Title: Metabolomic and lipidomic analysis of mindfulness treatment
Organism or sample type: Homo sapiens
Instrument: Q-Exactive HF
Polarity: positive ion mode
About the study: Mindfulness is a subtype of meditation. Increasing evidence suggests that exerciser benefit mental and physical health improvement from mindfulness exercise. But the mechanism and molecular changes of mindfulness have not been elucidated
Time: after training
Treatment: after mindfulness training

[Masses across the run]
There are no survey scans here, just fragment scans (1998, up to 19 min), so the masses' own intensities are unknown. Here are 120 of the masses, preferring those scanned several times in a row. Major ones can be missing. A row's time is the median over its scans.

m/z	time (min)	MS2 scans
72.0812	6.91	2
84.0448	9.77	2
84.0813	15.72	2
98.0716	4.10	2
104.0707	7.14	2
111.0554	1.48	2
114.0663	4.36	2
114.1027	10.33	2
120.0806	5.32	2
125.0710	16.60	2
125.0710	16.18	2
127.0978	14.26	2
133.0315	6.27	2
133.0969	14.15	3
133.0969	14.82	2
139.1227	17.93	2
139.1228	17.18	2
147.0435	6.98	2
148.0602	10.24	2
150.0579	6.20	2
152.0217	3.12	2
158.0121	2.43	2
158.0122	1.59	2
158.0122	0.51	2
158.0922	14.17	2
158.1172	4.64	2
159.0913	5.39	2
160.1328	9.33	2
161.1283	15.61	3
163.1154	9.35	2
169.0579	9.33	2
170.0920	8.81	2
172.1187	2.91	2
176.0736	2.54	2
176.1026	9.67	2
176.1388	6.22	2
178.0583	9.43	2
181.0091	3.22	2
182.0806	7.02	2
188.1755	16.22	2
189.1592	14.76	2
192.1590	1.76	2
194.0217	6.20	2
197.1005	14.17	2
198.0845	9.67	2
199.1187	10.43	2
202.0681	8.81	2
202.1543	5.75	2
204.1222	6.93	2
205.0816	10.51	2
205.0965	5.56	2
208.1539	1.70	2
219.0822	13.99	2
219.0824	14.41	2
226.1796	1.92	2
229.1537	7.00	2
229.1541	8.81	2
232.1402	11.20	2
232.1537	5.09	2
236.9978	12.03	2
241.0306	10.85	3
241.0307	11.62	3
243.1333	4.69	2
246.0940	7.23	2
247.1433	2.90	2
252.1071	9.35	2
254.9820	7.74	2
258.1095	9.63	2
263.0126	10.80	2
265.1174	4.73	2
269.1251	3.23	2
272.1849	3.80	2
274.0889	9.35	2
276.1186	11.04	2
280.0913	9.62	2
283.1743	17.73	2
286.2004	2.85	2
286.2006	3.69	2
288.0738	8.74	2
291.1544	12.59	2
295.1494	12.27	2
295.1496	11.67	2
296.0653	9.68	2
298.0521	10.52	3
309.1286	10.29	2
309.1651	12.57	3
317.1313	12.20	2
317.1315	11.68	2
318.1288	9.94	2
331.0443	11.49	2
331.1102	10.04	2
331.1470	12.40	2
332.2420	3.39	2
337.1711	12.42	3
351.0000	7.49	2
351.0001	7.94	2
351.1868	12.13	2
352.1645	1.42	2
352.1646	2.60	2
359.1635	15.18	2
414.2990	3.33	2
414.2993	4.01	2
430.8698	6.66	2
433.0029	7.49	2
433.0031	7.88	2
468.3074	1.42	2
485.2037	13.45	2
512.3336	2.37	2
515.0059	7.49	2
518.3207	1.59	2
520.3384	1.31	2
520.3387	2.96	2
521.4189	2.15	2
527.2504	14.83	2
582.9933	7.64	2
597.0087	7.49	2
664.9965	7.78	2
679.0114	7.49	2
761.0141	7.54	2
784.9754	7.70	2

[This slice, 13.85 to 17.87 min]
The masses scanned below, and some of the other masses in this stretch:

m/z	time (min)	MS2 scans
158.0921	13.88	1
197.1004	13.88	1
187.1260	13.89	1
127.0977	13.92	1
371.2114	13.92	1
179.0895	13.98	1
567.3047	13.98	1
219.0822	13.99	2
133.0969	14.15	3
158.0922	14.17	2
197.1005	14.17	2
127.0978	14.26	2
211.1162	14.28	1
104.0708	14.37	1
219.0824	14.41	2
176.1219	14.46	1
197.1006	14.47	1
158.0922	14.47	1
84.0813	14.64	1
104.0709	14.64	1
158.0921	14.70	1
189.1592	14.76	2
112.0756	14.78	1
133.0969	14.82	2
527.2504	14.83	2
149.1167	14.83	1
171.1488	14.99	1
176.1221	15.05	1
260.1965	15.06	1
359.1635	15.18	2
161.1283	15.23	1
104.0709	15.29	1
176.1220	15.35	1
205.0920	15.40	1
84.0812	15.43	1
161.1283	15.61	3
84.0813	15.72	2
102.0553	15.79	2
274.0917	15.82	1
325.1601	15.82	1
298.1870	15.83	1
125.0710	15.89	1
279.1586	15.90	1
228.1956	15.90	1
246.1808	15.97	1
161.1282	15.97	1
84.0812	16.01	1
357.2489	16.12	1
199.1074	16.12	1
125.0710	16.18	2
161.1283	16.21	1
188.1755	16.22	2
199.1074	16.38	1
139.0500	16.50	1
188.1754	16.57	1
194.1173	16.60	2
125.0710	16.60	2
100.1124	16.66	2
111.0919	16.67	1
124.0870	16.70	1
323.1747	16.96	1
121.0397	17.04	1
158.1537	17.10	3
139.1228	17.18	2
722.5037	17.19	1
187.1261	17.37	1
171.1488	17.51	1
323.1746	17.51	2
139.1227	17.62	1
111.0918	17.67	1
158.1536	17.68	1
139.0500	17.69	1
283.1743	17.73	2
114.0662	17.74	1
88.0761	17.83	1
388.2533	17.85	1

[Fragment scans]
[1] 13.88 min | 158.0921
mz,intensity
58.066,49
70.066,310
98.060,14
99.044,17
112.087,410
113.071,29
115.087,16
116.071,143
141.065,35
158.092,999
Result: The ion is C6H12N3O2+. Confidence 1.00. Class: Carboxylic acids and derivatives. Possibly formed in the source.
Annotated peaks: 58.066 = C3H8N+ | 70.066 = C4H8N+ (C2H4N2O2 lost) | 99.044 = C5H7O2+ (CH5N3 lost) | 112.087 = C5H10N3+ (CH2O2 lost) | 113.071 = C5H9N2O+ (CH3NO lost) | 116.071 = C5H10NO2+ (CH2N2 lost) | 141.065 = C6H9N2O2+ (NH3 lost) | 158.092 = C6H12N3O2+ precursor

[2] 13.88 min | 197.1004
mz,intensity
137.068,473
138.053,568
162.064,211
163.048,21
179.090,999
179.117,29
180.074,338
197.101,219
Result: Arginine, C6H14N4O2, [M+Na]+, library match (level 2). SMILES N=C(N)NCCCC(N)C(=O)O. Belongs to Carboxylic acids and derivatives.
Annotated peaks: 137.068 = C5H10N2NaO+ (CH4N2O lost) | 138.053 = C5H9NNaO2+ (CH5N3 lost) | 179.090 = C6H12N4NaO+ (H2O lost) | 180.074 = C6H11N3NaO2+ (NH3 lost) | 197.101 = C6H14N4NaO2+ precursor

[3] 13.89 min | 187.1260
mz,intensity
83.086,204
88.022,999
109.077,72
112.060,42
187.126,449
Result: Likely formula C9H18N2S ([M+H]+, ion C9H19N2S+). Confidence 0.92.
Ranked candidates for C9H18N2S [M+H]+: 3-cyclohexyl-1,1-dimethylthiourea, CN(C)C(=S)NC1CCCCC1 (0.23) | N,4-diethyl-4-methyl-1,3-thiazinan-2-imine, CCN=C1NC(C)(CC)CCS1 (0.04) | not listed (0.73)
Annotated peaks: 83.086 = C6H11+ | 88.022 = C3H6NS+ (C6H13N lost) | 109.077 = C6H9N2+ | 187.126 = C9H19N2S+ precursor

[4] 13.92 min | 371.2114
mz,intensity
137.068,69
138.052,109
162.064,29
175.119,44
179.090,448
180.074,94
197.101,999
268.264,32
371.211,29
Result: Appears at about the same time as scan 2, and together they fit one molecule, C6H14N4O2, as [M+Na]+ there and [2M+Na]+ here. The ion is then C12H28N8NaO4+.
Annotated peaks: 137.068 = C5H10N2NaO+ | 175.119 = C6H15N4O2+ | 179.090 = C6H12N4NaO+ | 180.074 = C6H11N3NaO2+ | 197.101 = C6H14N4NaO2+ | 371.211 = C12H28N8NaO4+ precursor

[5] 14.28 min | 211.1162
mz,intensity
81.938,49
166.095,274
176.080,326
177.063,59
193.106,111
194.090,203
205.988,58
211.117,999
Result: Likely formula C7H16N4O2 ([M+Na]+, ion C7H16N4NaO2+). Confidence 0.96. Class: Carboxylic acids and derivatives.
Ranked candidates for C7H16N4O2 [M+Na]+: Targinine, CNC(=N)NCCCC(N)C(=O)O (0.11) | not listed (0.89)
Annotated peaks: 166.095 = C6H13N3NaO+ (CH3NO lost) | 193.106 = C7H14N4NaO+ (H2O lost) | 194.090 = C7H13N3NaO2+ (NH3 lost) | 211.117 = C7H16N4NaO2+ precursor

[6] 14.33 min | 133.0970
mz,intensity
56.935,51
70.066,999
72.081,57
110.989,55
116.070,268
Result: Likely formula C5H12N2O2 ([M+H]+, ion C5H13N2O2+). Confidence 0.86. Class: Carboxylic acids and derivatives.
Annotated peaks: 70.066 = C4H8N+ (CH5NO2 lost) | 72.081 = C4H10N+ (CH3NO2 lost) | 116.070 = C5H10NO2+ (NH3 lost)

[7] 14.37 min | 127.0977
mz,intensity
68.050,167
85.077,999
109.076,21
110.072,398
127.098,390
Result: Likely formula C5H10N4 ([M+H]+, ion C5H11N4+). Confidence 0.87. Class: Organonitrogen compounds.
Ranked candidates for C5H10N4 [M+H]+: 2-(3-cyanopropyl)guanidine, N#CCCCN=C(N)N (0.49) | 5,6-dihydro-1H-pyridazine-2-carboximidamide, N=C(N)N1C=CCCN1 (0.04) | not listed (0.47)
Annotated peaks: 68.050 = C4H6N+ (CH5N3 lost) | 85.077 = C4H9N2+ (CH2N2 lost) | 110.072 = C5H8N3+ (NH3 lost) | 127.098 = C5H11N4+ precursor

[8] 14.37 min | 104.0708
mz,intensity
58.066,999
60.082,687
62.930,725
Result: Likely formula C4H9NO2 ([M+H]+, ion C4H10NO2+). Confidence 0.86.
Ranked candidates for C4H9NO2 [M+H]+: N-Ethylglycine, CCNCC(=O)O (0.12) | 2-aminobutyric acid, CCC(N)C(=O)O (0.11) | Dimethylglycine, CN(C)CC(=O)O (0.06) | Methyl L-alaninate, COC(=O)C(C)N (0.04) | not listed (0.67)
Annotated peaks: 58.066 = C3H8N+ (CH2O2 lost) | 60.082 = C3H10N+ (CO2 lost)

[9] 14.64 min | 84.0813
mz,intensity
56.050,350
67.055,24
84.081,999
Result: The ion is C5H10N+. Confidence 0.91.
Ranked candidates for C5H9N [M+H]+: Pentanenitrile, CCCCC#N (0.16) | 2-methyl-3-methylideneazetidine, C=C1CNC1C (0.04) | not listed (0.80)
Annotated peaks: 56.050 = C3H6N+ (C2H4 lost) | 67.055 = C5H7+ (NH3 lost) | 84.081 = C5H10N+ precursor

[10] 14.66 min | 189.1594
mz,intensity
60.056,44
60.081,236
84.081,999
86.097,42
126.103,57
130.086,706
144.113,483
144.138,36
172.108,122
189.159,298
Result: The ion is C9H21N2O2+. Confidence 1.00. Class: Carboxylic acids and derivatives.
Annotated peaks: 60.081 = C3H10N+ | 84.081 = C5H10N+ | 86.097 = C5H12N+ | 130.086 = C6H12NO2+ (C3H9N lost) | 189.159 = C9H21N2O2+ precursor

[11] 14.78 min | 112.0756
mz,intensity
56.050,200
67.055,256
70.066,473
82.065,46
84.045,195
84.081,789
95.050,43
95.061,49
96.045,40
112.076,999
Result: Likely formula C6H9NO ([M+H]+, ion C6H10NO+). Confidence 0.80.
Ranked candidates: cycloleucine, NC1(C(=O)O)CCCC1 as [M+H-H2O]+ (0.04) | 2-ethyl-1H-pyrrol-3-ol, CCc1[nH]ccc1O as [M+H]+ (0.03) | 3-ethylfuran-2-amine, CCc1ccoc1N as [M+H]+ (0.03) | not listed (0.90)
Annotated peaks: 56.050 = C3H6N+ (C3H4O lost) | 67.055 = C5H7+ (CH3NO lost) | 70.066 = C4H8N+ (C2H2O lost) | 82.065 = C5H8N+ (CH2O lost) | 84.045 = C4H6NO+ (C2H4 lost) | 84.081 = C5H10N+ (CO lost) | 95.050 = C6H7O+ (NH3 lost) | 96.045 = C5H6NO+ (CH4 lost) | 112.076 = C6H10NO+ precursor

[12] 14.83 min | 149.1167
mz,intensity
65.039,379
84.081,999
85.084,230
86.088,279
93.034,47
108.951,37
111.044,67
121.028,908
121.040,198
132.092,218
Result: Mass differences fit NH3 to 132.092. Small ions: 84.081 C5H10N+. Possible markers: 84.081 (lysine or pipecolate immonium).

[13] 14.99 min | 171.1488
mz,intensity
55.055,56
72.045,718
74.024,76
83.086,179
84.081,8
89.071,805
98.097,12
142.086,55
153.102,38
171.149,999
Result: Likely formula C9H18N2O ([M+H]+, ion C9H19N2O+). Confidence 0.90.
Ranked candidates for C9H18N2O [M+H]+: 3-Cyclohexyl-1,1-dimethylurea, CN(C)C(=O)NC1CCCCC1 (0.28) | not listed (0.72)
Annotated peaks: 55.055 = C4H7+ | 72.045 = C3H6NO+ (C6H13N lost) | 83.086 = C6H11+ (C3H8N2O lost) | 89.071 = C3H9N2O+ (C6H10 lost) | 171.149 = C9H19N2O+ precursor

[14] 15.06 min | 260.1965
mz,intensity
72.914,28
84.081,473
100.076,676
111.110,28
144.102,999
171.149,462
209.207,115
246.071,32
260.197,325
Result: Likely formula C12H25N3O3 ([M+H]+, ion C12H26N3O3+). Confidence 0.99. Class: Carboxylic acids and derivatives.
Ranked candidates for C12H25N3O3 [M+H]+: CC(=O)NCCCNCCCCNCCC(=O)O (in silico) (0.22) | not listed (0.78)
Annotated peaks: 84.081 = C5H10N+ | 100.076 = C5H10NO+ | 144.102 = C7H14NO2+ | 171.149 = C9H19N2O+ (C3H7NO2 lost) | 260.197 = C12H26N3O3+ precursor

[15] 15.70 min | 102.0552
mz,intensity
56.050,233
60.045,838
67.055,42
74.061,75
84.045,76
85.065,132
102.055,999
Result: The ion is C4H8NO2+. Confidence 0.92.
Annotated peaks: 56.050 = C3H6N+ (CH2O2 lost) | 60.045 = C2H6NO+ (C2H2O lost) | 74.061 = C3H8NO+ (CO lost) | 84.045 = C4H6NO+ (H2O lost) | 102.055 = C4H8NO2+ precursor

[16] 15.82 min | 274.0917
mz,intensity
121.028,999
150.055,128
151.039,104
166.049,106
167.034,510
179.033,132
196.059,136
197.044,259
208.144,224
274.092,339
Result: The ion is C11H16NO7+. Confidence 1.00. Class: Organooxygen compounds.
Annotated peaks: 121.028 = C7H5O2+ | 150.055 = C8H8NO2+ | 151.039 = C8H7O3+ | 166.049 = C8H8NO3+ | 167.034 = C8H7O4+ | 179.033 = C9H7O4+ | 197.044 = C9H9O5+ (C2H7NO2 lost) | 274.092 = C11H16NO7+ precursor

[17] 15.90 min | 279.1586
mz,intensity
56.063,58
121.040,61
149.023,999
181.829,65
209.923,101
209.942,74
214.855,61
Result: Likely formula C16H22O4 ([M+H]+, ion C16H23O4+). Confidence 0.90. Class: Benzene and substituted derivatives.
Ranked candidates for C16H22O4 [M+H]+: Diisobutyl phthalate, CC(C)COC(=O)c1ccccc1C(=O)OCC(C)C (0.29) | Dibutyl phthalate, CCCCOC(=O)c1ccccc1C(=O)OCCCC (0.07) | Octyl hydrogen phthalate, CCCCCCCCOC(=O)c1ccccc1C(=O)O (0.07) | MEHP, CCCCC(CC)COC(=O)c1ccccc1C(=O)O (0.05) | not listed (0.52)
Annotated peaks: 149.023 = C8H5O3+

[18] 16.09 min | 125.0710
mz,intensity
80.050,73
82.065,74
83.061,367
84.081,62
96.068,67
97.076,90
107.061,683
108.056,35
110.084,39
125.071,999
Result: Likely formula C6H8N2O ([M+H]+, ion C6H9N2O+). Confidence 0.86.
Annotated peaks: 80.050 = C5H6N+ (CH3NO lost) | 82.065 = C5H8N+ (HNCO lost) | 83.061 = C4H7N2+ (C2H2O lost) | 97.076 = C5H9N2+ (CO lost) | 107.061 = C6H7N2+ (H2O lost) | 125.071 = C6H9N2O+ precursor

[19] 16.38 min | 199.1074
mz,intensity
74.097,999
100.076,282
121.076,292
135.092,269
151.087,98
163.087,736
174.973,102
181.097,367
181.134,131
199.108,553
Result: Likely formula C9H14N2O3 ([M+H]+, ion C9H15N2O3+). Confidence 0.92.
Ranked candidates for C9H14N2O3 [M+H]+: 2-Methyl-3-(2',3',4'-trihydroxybutyl)pyrazine, Cc1nccnc1CC(O)C(O)CO (0.48) | 4-(6-methylpyrazin-2-yl)butane-1,2,3-triol, Cc1cncc(CC(O)C(O)CO)n1 (0.09) | not listed (0.43)
Annotated peaks: 74.097 = C4H12N+ | 100.076 = C5H10NO+ (C4H5NO2 lost) | 121.076 = C7H9N2+ (C2H6O3 lost) | 135.092 = C8H11N2+ (CH2O2 + H2O lost) | 151.087 = C8H11N2O+ (CH4O2 lost) | 163.087 = C9H11N2O+ (2 H2O lost) | 181.097 = C9H13N2O2+ (H2O lost) | 199.108 = C9H15N2O3+ precursor

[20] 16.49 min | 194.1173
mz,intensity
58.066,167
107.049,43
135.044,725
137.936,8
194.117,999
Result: Tentatively (4-carboxyphenyl)methyl-trimethylazanium, C[N+](C)(C)Cc1ccc(C(=O)O)cc1 (C11H16NO2, [M]+). Confidence 0.58.
Ranked candidates for C11H16NO2 [M]+: (4-carboxyphenyl)methyl-trimethylazanium, C[N+](C)(C)Cc1ccc(C(=O)O)cc1 (0.58) | (3-carboxyphenyl)methyl-trimethylazanium, C[N+](C)(C)Cc1cccc(C(=O)O)c1 (0.06) | not listed (0.36)
Annotated peaks: 58.066 = C3H8N+ | 107.049 = C7H7O+ (C4H9NO lost) | 135.044 = C8H7O2+ (C3H9N lost) | 194.117 = C11H16NO2+ precursor

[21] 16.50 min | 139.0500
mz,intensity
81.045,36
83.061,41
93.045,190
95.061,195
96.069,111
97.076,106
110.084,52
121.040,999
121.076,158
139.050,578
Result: Likely Urocanic acid, O=C(O)C=Cc1cnc[nH]1 or a close isomer (C6H6N2O2, [M+H]+). Confidence 0.73. Class: Azoles.
Ranked candidates for C6H6N2O2 [M+H]+: Urocanic acid, O=C(O)C=Cc1cnc[nH]1 (0.49) | not listed (0.51)
Annotated peaks: 83.061 = C4H7N2+ (C2O2 lost) | 93.045 = C5H5N2+ (CH2O2 lost) | 95.061 = C5H7N2+ (CO2 lost) | 121.040 = C6H5N2O+ (H2O lost) | 139.050 = C6H7N2O2+ precursor

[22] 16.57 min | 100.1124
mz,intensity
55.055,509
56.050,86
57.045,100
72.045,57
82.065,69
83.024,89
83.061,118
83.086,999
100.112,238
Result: Best ion formula, uncertain: C6H14N+. Confidence 0.88. Class: Organonitrogen compounds.
Annotated peaks: 55.055 = C4H7+ (C2H7N lost) | 56.050 = C3H6N+ (C3H8 lost) | 83.086 = C6H11+ (NH3 lost) | 100.112 = C6H14N+ precursor

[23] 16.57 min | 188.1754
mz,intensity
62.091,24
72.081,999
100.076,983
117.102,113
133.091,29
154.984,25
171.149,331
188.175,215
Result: Tentatively N1-Acetylspermidine, CC(=O)NCCCNCCCCN (C9H21N3O, [M+H]+). Confidence 0.52. Class: Carboximidic acids and derivatives.
Ranked candidates for C9H21N3O [M+H]+: N1-Acetylspermidine, CC(=O)NCCCNCCCCN (0.52) | N8-Acetylspermidine, CC(=O)NCCCCNCCCN (0.06) | not listed (0.42)
Annotated peaks: 72.081 = C4H10N+ | 100.076 = C5H10NO+ (C4H12N2 lost) | 117.102 = C5H13N2O+ (C4H9N lost) | 171.149 = C9H19N2O+ (NH3 lost) | 188.175 = C9H22N3O+ precursor

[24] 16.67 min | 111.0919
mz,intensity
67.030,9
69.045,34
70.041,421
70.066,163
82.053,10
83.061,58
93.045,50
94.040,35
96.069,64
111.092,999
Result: Best ion formula, uncertain: C6H11N2+.

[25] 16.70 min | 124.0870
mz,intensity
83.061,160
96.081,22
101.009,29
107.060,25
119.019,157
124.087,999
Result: The ion is C6H10N3+. A better scan would help confirm this.

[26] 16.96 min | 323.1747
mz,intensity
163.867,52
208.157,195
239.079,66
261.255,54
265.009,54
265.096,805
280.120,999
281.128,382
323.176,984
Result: [M+H]+ of C20H22N2O2, probably 1,4-Bis(N-isopropylamino)anthraquinone, CC(C)Nc1ccc(NC(C)C)c2c1C(=O)c1ccccc1C2=O. Confidence 0.81. Class: Anthracenes.
Ranked candidates for C20H22N2O2 [M+H]+: 1,4-Bis(N-isopropylamino)anthraquinone, CC(C)Nc1ccc(NC(C)C)c2c1C(=O)c1ccccc1C2=O (0.81) | not listed (0.19)
Annotated peaks: 280.120 = C17H16N2O2+• | 281.128 = C17H17N2O2+ (C3H6 lost) | 323.176 = C20H23N2O2+ precursor

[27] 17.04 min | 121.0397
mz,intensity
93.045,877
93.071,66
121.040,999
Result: Best ion formula, uncertain: C6H5N2O+. This ion alone may not settle the call. Confidence 0.74.
Annotated peaks: 93.045 = C5H5N2+ (CO lost) | 121.040 = C6H5N2O+ precursor

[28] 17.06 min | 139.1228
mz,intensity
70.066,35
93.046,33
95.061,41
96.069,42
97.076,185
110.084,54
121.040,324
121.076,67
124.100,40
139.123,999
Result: Best ion formula, uncertain: C8H15N2+.

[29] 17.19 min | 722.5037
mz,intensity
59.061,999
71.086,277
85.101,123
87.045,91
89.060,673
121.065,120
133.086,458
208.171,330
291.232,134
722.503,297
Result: The ion is C37H72NO12+. Confidence 0.96. Class: Phenol ethers.
Annotated peaks: 71.086 = C5H11+ | 85.101 = C6H13+ | 87.045 = C4H7O2+ | 89.060 = C4H9O2+ | 121.065 = C8H9O+ | 133.086 = C6H13O3+ | 208.171 = C13H22NO+ | 291.232 = C19H31O2+ | 722.503 = C37H72NO12+ precursor

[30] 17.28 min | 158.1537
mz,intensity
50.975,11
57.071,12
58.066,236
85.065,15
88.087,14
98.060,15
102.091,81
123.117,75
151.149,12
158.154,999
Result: [M+H]+ of C9H19NO, probably 2,2,6,6-Tetramethyl-4-piperidinol, CC1(C)CC(O)CC(C)(C)N1. Confidence 0.76.
Ranked candidates for C9H19NO [M+H]+: 2,2,6,6-Tetramethyl-4-piperidinol, CC1(C)CC(O)CC(C)(C)N1 (0.76) | not listed (0.24)
Annotated peaks: 57.071 = C4H9+ | 58.066 = C3H8N+ | 85.065 = C5H9O+ (C4H11N lost) | 102.091 = C5H12NO+ (C4H8 lost) | 123.117 = C9H15+ (H2O + NH3 lost) | 158.154 = C9H20NO+ precursor

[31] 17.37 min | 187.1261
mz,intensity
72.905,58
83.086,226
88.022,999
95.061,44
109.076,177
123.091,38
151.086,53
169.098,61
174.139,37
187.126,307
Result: Likely formula C9H18N2S ([M+H]+, ion C9H19N2S+). A better scan would help confirm this. Confidence 0.84.
Ranked candidates for C9H18N2S [M+H]+: 3-cyclohexyl-1,1-dimethylthiourea, CN(C)C(=S)NC1CCCCC1 (0.08) | 3-butyl-2,3,6,7-tetrahydro-1,4-thiazepin-5-amine, CCCCC1CSCCC(N)=N1 (0.04) | not listed (0.88)
Annotated peaks: 83.086 = C6H11+ | 88.022 = C3H6NS+ (C6H13N lost) | 95.061 = C5H7N2+ | 109.076 = C6H9N2+ | 187.126 = C9H19N2S+ precursor

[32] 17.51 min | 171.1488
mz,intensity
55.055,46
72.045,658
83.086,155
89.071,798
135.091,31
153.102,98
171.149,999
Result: Likely formula C9H18N2O ([M+H]+, ion C9H19N2O+). Confidence 0.90.
Ranked candidates for C9H18N2O [M+H]+: 3-Cyclohexyl-1,1-dimethylurea, CN(C)C(=O)NC1CCCCC1 (0.28) | not listed (0.72)
Annotated peaks: 55.055 = C4H7+ | 72.045 = C3H6NO+ (C6H13N lost) | 83.086 = C6H11+ (C3H8N2O lost) | 89.071 = C3H9N2O+ (C6H10 lost) | 171.149 = C9H19N2O+ precursor

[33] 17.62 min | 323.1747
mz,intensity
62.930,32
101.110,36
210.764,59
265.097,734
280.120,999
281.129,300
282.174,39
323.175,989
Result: [M+H]+ of C20H22N2O2, probably 1,4-Bis(N-isopropylamino)anthraquinone, CC(C)Nc1ccc(NC(C)C)c2c1C(=O)c1ccccc1C2=O. Confidence 0.82. Class: Anthracenes.
Ranked candidates for C20H22N2O2 [M+H]+: 1,4-Bis(N-isopropylamino)anthraquinone, CC(C)Nc1ccc(NC(C)C)c2c1C(=O)c1ccccc1C2=O (0.82) | not listed (0.18)
Annotated peaks: 265.097 = C16H13N2O2+ (C4H10 lost) | 280.120 = C17H16N2O2+• | 281.129 = C17H17N2O2+ (C3H6 lost) | 323.175 = C20H23N2O2+ precursor

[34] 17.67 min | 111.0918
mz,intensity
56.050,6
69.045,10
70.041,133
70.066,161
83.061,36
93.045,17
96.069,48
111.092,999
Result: Best ion formula, uncertain: C6H11N2+. Confidence 0.80.
Annotated peaks: 69.045 = C3H5N2+ (C3H6 lost) | 70.066 = C4H8N+ (C2H3N lost) | 83.061 = C4H7N2+ (C2H4 lost) | 111.092 = C6H11N2+ precursor

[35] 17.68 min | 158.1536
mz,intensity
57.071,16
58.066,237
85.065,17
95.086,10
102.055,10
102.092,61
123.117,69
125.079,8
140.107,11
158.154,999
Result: [M+H]+ of C9H19NO, probably 2,2,6,6-Tetramethyl-4-piperidinol, CC1(C)CC(O)CC(C)(C)N1. Confidence 0.76.
Ranked candidates for C9H19NO [M+H]+: 2,2,6,6-Tetramethyl-4-piperidinol, CC1(C)CC(O)CC(C)(C)N1 (0.76) | not listed (0.24)
Annotated peaks: 57.071 = C4H9+ | 58.066 = C3H8N+ | 85.065 = C5H9O+ (C4H11N lost) | 95.086 = C7H11+ | 102.092 = C5H12NO+ (C4H8 lost) | 123.117 = C9H15+ (H2O + NH3 lost) | 158.154 = C9H20NO+ precursor

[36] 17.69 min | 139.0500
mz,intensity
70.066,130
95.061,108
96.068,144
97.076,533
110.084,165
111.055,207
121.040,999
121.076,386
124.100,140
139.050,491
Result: Likely formula C6H6N2O2 ([M+H]+, ion C6H7N2O2+).

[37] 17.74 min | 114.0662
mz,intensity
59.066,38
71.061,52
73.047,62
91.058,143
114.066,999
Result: Likely siloxane background ion. A better scan would help confirm this. Confidence 0.93.

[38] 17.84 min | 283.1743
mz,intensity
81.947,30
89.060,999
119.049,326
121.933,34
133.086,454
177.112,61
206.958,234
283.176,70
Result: Tentatively Hexaethylene glycol, OCCOCCOCCOCCOCCOCCO (C12H26O7, [M+H]+). Confidence 0.62. Class: Organooxygen compounds.
Ranked candidates for C12H26O7 [M+H]+: Hexaethylene glycol, OCCOCCOCCOCCOCCOCCO (0.62) | COC(COCCOCCOCCOCCO)OC (0.03) | not listed (0.35)
Annotated peaks: 89.060 = C4H9O2+ | 119.049 = C8H7O+ | 133.086 = C6H13O3+ | 177.112 = C8H17O4+ | 283.176 = C12H27O7+ precursor

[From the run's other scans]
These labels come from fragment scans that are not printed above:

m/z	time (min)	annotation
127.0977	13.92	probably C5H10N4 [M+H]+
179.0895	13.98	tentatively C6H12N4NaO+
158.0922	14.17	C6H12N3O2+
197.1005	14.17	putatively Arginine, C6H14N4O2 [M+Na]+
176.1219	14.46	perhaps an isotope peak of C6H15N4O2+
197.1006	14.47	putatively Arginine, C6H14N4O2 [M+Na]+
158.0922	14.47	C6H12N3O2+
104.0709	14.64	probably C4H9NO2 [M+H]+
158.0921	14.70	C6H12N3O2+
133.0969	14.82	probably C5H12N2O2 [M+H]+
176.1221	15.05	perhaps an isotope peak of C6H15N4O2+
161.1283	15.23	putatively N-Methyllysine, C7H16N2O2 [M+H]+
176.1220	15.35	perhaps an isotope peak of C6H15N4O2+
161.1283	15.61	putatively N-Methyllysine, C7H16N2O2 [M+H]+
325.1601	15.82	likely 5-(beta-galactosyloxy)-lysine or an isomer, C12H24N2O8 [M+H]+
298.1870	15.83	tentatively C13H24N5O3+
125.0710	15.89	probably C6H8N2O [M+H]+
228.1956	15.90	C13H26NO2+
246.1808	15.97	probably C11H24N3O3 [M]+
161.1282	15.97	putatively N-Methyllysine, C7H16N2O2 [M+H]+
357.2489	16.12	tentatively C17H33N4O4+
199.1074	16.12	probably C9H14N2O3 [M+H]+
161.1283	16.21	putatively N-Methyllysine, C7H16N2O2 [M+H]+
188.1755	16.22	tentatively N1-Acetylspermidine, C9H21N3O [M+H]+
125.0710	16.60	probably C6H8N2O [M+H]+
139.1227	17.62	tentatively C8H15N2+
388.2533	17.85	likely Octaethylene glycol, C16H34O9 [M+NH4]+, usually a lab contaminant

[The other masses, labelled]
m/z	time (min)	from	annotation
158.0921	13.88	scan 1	C6H12N3O2+
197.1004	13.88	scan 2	putatively Arginine, C6H14N4O2 [M+Na]+
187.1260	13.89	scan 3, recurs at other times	probably C9H18N2S [M+H]+ (perhaps background, or a peak's tail)
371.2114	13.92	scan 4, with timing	probably [2M+Na]+ of the molecule that gives 197.1004 (putatively Arginine)
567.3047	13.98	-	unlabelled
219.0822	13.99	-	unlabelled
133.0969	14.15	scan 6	probably C5H12N2O2 [M+H]+
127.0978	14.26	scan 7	probably C5H10N4 [M+H]+
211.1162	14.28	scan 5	probably C7H16N4O2 [M+Na]+
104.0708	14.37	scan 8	probably C4H9NO2 [M+H]+
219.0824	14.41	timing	probably [M+2Na-H]+ of the molecule that gives 197.1006 (putatively Arginine)
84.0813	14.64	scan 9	C5H10N+
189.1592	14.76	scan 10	C9H21N2O2+
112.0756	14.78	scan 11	probably C6H9NO [M+H]+
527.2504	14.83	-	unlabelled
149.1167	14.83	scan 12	unlabelled
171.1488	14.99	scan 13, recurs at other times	probably C9H18N2O [M+H]+ (perhaps background, or a peak's tail)
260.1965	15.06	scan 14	probably C12H25N3O3 [M+H]+
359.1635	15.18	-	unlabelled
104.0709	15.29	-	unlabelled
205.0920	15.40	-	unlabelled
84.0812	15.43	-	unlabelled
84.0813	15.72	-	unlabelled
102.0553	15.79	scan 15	C4H8NO2+
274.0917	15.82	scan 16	C11H16NO7+
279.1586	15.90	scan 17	probably C16H22O4 [M+H]+
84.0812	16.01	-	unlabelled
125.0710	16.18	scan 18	probably C6H8N2O [M+H]+
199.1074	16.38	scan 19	probably C9H14N2O3 [M+H]+
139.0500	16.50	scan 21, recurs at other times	likely Urocanic acid or an isomer, C6H6N2O2 [M+H]+ (perhaps background, or a peak's tail)
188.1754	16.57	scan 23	tentatively N1-Acetylspermidine, C9H21N3O [M+H]+
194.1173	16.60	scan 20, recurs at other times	tentatively (4-carboxyphenyl)methyl-trimethylazanium, C11H16NO2 [M]+, usually a lab contaminant (perhaps background, or a peak's tail)
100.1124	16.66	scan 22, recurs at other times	tentatively C6H14N+ (perhaps background, or a peak's tail)
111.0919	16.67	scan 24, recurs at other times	tentatively C6H11N2+ (perhaps background, or a peak's tail)
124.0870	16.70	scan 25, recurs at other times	probably C6H10N3+ (perhaps background, or a peak's tail)
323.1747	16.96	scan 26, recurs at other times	likely 1,4-Bis(N-isopropylamino)anthraquinone, C20H22N2O2 [M+H]+, usually a lab contaminant (perhaps background, or a peak's tail)
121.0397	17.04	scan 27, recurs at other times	tentatively C6H5N2O+ (perhaps background, or a peak's tail)
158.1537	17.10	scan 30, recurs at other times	likely 2,2,6,6-Tetramethyl-4-piperidinol, C9H19NO [M+H]+, usually a lab contaminant (perhaps background, or a peak's tail)
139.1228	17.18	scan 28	tentatively C8H15N2+
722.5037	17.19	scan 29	C37H72NO12+
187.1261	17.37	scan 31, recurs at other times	probably C9H18N2S [M+H]+ (perhaps background, or a peak's tail)
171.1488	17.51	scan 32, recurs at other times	probably C9H18N2O [M+H]+ (perhaps background, or a peak's tail)
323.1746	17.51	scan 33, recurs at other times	likely 1,4-Bis(N-isopropylamino)anthraquinone, C20H22N2O2 [M+H]+, usually a lab contaminant (perhaps background, or a peak's tail)
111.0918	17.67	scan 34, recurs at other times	tentatively C6H11N2+ (perhaps background, or a peak's tail)
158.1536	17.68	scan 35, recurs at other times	likely 2,2,6,6-Tetramethyl-4-piperidinol, C9H19NO [M+H]+, usually a lab contaminant (perhaps background, or a peak's tail)
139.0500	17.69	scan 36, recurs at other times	probably C6H6N2O2 [M+H]+ (perhaps background, or a peak's tail)
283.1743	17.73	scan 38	tentatively Hexaethylene glycol, C12H26O7 [M+H]+, usually a lab contaminant
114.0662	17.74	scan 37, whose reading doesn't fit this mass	unlabelled
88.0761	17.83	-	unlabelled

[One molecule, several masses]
- At 13.88 min, 2 masses probably come from one molecule, putatively Arginine (C6H14N4O2): 197.1004 [M+Na]+ and 371.2114 [2M+Na]+.
- At 14.47 min, 2 masses probably come from one molecule, putatively Arginine (C6H14N4O2): 197.1006 [M+Na]+ and 219.0824 [M+2Na-H]+.